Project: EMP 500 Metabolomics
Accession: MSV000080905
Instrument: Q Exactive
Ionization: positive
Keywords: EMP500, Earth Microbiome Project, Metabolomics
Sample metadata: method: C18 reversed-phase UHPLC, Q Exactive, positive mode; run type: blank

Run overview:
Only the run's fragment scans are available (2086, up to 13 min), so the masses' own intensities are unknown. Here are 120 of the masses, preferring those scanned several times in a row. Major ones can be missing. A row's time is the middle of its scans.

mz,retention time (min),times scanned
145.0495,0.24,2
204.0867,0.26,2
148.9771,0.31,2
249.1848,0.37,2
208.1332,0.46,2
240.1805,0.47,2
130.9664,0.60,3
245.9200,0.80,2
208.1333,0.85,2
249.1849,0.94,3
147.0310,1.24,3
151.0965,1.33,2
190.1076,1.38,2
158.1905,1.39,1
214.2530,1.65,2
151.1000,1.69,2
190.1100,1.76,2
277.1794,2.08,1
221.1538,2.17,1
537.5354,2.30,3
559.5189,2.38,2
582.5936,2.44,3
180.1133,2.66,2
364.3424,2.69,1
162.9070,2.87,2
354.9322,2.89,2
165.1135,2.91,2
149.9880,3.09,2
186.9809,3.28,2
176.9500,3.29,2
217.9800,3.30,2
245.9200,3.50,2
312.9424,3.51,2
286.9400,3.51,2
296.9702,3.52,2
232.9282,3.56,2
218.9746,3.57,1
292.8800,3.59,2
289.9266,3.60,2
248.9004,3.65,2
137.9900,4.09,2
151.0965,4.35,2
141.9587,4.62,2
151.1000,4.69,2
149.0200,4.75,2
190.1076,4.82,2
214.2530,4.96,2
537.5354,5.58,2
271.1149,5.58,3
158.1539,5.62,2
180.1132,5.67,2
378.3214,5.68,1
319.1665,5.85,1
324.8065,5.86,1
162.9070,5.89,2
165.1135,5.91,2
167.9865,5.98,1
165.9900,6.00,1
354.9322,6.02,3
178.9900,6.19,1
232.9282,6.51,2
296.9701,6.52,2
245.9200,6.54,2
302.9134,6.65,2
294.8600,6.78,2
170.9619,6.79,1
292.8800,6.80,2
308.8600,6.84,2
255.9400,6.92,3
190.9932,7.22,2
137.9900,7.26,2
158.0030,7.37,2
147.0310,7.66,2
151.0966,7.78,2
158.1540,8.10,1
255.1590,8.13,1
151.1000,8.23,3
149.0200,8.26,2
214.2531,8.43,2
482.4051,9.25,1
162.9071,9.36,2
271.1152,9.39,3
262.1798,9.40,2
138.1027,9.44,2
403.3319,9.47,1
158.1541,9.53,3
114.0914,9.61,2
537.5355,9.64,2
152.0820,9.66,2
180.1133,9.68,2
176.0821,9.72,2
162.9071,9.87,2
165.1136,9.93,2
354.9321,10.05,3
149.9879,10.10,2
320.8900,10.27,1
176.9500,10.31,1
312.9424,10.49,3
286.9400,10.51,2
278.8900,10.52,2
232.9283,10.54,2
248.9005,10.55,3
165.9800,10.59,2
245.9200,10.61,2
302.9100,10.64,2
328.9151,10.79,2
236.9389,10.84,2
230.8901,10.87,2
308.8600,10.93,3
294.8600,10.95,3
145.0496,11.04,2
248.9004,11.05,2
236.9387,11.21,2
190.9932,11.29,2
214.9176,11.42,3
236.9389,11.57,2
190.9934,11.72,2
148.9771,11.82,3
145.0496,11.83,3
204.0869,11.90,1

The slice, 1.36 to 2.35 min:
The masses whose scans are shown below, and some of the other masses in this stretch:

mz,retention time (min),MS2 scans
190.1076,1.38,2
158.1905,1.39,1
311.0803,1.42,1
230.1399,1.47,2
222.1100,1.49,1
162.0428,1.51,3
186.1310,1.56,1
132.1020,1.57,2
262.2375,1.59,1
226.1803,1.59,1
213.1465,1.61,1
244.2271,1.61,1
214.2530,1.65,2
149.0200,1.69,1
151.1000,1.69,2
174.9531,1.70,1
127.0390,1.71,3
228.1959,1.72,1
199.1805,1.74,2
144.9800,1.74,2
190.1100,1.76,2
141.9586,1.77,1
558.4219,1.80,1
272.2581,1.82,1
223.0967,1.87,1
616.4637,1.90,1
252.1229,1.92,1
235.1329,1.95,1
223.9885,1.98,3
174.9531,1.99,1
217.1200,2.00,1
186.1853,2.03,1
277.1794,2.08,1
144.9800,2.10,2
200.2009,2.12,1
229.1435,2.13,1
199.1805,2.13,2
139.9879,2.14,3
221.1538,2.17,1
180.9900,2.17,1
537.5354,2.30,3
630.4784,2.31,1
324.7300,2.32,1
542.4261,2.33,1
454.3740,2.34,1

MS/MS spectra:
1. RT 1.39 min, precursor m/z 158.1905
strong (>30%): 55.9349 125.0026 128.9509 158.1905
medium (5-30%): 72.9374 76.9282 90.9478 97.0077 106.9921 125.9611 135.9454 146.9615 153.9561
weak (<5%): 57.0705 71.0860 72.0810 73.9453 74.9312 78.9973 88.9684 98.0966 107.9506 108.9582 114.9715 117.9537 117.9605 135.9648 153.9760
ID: Not annotated.

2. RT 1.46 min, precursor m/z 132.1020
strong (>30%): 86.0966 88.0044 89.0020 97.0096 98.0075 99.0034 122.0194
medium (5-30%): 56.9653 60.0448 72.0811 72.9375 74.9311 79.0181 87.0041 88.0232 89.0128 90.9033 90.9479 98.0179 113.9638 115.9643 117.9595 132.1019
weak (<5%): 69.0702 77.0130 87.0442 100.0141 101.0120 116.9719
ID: Likely formula C6H13NO2 ([M+H]+, ion C6H14NO2+). Some main peaks are unassigned, so the spectrum may be mixed.

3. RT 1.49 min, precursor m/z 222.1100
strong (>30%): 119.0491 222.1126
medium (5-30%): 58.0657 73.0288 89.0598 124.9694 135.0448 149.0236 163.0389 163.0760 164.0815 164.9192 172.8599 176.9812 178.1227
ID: Likely formula C12H15NO3 ([M+H]+, ion C12H16NO3+).
Fragment ions:
  58.0657 C3H8N+
  73.0288 C3H5O2+
  119.0491 C8H7O+
  135.0448 C8H7O2+ (C4H9NO lost)
  149.0236 C8H5O3+ (C4H11N lost)
  163.0389 C9H7O3+ (C3H9N lost)
  163.0760 C10H11O2+ (C2H5NO lost)
  178.1227 C11H16NO+ (CO2 lost)
  222.1126 C12H16NO3+ (precursor)

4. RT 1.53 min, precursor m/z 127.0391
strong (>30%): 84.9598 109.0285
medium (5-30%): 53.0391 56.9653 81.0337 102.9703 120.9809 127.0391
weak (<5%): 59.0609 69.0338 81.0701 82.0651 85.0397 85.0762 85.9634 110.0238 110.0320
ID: The ion is C6H7O3+. This scan alone may not settle the call.

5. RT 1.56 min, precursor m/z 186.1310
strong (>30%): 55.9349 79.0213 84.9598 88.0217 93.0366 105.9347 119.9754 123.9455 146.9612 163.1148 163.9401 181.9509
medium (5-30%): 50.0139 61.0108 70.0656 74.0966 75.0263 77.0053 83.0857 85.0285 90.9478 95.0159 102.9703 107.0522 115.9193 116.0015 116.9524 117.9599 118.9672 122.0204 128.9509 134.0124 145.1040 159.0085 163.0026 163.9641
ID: Best ion formula, uncertain: C10H20NS+. Some main peaks are unassigned, so the spectrum may be mixed.

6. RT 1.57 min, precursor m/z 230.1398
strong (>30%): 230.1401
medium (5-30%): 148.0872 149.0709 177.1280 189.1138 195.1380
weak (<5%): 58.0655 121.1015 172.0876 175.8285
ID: The ion is C12H16N5+. This scan alone may not settle the call.
Fragment ions:
  58.0655 C3H8N+
  121.1015 C9H13+
  148.0872 C8H10N3+ (C4H6N2 lost)
  172.0876 C10H10N3+ (C2H6N2 lost)
  189.1138 C10H13N4+ (C2H3N lost)
  230.1401 C12H16N5+ (precursor)

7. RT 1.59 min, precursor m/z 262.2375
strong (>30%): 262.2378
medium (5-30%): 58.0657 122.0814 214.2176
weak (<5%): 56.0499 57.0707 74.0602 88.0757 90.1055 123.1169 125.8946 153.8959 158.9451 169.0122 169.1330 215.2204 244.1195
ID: Tentatively N,N-bis(2-hydroxyethyl)decan-1-amine oxide, CCCCCCCCCC[N+]([O-])(CCO)CCO or a related isomer (C14H31NO3, [M+H]+).
Fragment ions:
  56.0499 C3H6N+
  57.0707 C4H9+
  58.0657 C3H8N+
  74.0602 C3H8NO+
  88.0757 C4H10NO+
  122.0814 C4H12NO3+
  123.1169 C9H15+
  214.2176 C13H28NO+ (CH4O2 lost)
  262.2378 C14H32NO3+ (precursor)

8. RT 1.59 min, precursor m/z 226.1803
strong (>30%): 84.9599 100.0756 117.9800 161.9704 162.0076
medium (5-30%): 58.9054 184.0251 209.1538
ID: Best ion formula, uncertain: C13H24NO2+.

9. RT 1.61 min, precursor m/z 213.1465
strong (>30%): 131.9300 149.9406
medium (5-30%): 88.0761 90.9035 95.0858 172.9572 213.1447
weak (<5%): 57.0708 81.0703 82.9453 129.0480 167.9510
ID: Likely inorganic or metal-containing ion.

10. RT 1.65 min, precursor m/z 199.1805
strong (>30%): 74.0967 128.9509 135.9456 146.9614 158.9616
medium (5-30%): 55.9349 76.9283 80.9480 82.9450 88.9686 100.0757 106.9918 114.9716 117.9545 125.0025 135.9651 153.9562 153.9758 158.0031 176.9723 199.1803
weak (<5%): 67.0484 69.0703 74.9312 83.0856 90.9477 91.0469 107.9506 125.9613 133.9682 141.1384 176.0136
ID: Best ion formula, uncertain: C11H23N2O+. Some main peaks are unassigned, so the spectrum may be mixed.

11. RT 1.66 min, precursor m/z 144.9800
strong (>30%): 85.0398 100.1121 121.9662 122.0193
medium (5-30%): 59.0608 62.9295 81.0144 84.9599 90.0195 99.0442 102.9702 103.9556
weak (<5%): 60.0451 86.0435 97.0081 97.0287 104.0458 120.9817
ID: Losses from the precursor: C2H4O2 to 84.9599.

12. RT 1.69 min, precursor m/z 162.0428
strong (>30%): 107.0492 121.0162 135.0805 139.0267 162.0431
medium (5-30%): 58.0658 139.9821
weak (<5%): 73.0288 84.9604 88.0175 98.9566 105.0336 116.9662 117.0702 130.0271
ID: Best ion formula, uncertain: C6H9KN3+. Another ion of the same compound would help confirm this.

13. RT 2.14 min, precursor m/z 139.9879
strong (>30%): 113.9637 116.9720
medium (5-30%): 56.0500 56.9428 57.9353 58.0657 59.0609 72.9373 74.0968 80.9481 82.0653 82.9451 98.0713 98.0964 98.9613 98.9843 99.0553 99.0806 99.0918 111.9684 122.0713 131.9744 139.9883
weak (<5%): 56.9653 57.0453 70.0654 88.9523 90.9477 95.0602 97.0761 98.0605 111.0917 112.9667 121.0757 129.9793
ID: Likely inorganic or metal-containing ion. This scan alone may not settle the call.

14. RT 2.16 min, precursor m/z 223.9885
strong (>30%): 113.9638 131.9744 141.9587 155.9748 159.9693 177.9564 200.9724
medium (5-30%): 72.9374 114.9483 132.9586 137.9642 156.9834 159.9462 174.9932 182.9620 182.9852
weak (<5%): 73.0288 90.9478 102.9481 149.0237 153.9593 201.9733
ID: Likely inorganic or metal-containing ion.

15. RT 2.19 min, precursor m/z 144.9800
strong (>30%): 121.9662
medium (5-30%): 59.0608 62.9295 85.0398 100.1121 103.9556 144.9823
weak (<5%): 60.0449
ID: No annotation.

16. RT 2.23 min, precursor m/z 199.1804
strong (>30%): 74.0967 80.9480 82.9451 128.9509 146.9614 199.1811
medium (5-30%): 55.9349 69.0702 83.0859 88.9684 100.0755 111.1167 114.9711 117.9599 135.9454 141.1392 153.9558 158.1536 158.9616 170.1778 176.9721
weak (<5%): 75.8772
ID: Best ion formula, uncertain: C11H23N2O+. Some main peaks are unassigned, so the spectrum may be mixed.

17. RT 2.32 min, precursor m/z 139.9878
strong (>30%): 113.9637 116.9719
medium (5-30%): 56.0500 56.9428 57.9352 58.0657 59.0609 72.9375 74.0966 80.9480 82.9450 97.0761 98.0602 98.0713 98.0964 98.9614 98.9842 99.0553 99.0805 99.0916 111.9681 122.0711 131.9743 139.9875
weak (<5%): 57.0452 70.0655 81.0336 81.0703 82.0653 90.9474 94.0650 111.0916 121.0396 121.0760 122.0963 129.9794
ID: Likely inorganic or metal-containing ion. This scan alone may not settle the call.

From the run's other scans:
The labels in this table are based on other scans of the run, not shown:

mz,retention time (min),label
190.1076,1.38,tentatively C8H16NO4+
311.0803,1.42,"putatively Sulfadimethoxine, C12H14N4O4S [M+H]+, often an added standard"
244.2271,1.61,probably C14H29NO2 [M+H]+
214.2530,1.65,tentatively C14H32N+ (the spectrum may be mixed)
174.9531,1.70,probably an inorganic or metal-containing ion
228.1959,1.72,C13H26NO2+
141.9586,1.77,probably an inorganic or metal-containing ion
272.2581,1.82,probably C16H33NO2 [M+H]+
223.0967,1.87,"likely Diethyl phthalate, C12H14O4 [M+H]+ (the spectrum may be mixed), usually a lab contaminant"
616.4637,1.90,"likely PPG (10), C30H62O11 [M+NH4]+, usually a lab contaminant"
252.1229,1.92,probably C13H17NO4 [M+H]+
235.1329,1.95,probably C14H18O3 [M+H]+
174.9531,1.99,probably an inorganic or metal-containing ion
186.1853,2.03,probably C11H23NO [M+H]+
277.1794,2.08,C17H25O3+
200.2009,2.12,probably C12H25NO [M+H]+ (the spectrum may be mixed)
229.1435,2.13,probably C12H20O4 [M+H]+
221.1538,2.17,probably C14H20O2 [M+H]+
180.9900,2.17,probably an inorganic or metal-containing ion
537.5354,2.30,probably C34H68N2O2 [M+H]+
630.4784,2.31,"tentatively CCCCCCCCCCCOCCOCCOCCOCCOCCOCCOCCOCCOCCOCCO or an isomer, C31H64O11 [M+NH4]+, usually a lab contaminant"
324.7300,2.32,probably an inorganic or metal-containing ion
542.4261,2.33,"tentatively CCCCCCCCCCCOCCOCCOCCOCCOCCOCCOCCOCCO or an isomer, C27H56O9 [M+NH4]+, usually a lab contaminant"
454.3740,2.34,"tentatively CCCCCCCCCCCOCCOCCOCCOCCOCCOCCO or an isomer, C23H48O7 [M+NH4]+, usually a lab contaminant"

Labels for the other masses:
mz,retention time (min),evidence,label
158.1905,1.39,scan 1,no label
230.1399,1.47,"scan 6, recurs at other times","probably C12H16N5+ (perhaps background, or a peak's tail)"
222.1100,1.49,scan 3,probably C12H15NO3 [M+H]+
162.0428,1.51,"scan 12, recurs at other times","tentatively C6H9KN3+ (perhaps background, or a peak's tail)"
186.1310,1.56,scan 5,tentatively C10H20NS+ (the spectrum may be mixed)
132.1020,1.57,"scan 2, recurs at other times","probably C6H13NO2 [M+H]+ (the spectrum may be mixed) (perhaps background, or a peak's tail)"
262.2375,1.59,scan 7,"tentatively N,N-bis(2-hydroxyethyl)decan-1-amine oxide or an isomer, C14H31NO3 [M+H]+, usually a lab contaminant"
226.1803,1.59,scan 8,tentatively C13H24NO2+
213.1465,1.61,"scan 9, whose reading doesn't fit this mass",no label
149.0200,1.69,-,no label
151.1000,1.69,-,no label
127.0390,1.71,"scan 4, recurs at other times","probably C6H7O3+ (perhaps background, or a peak's tail)"
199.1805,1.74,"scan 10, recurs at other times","tentatively C11H23N2O+ (the spectrum may be mixed) (perhaps background, or a peak's tail)"
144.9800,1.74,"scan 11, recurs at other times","no label (perhaps background, or a peak's tail)"
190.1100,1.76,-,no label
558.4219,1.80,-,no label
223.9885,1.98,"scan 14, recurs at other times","probably an inorganic or metal-containing ion (perhaps background, or a peak's tail)"
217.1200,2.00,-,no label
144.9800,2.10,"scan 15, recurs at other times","no label (perhaps background, or a peak's tail)"
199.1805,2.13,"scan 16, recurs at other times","tentatively C11H23N2O+ (the spectrum may be mixed) (perhaps background, or a peak's tail)"
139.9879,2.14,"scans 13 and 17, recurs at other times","probably an inorganic or metal-containing ion (perhaps background, or a peak's tail)"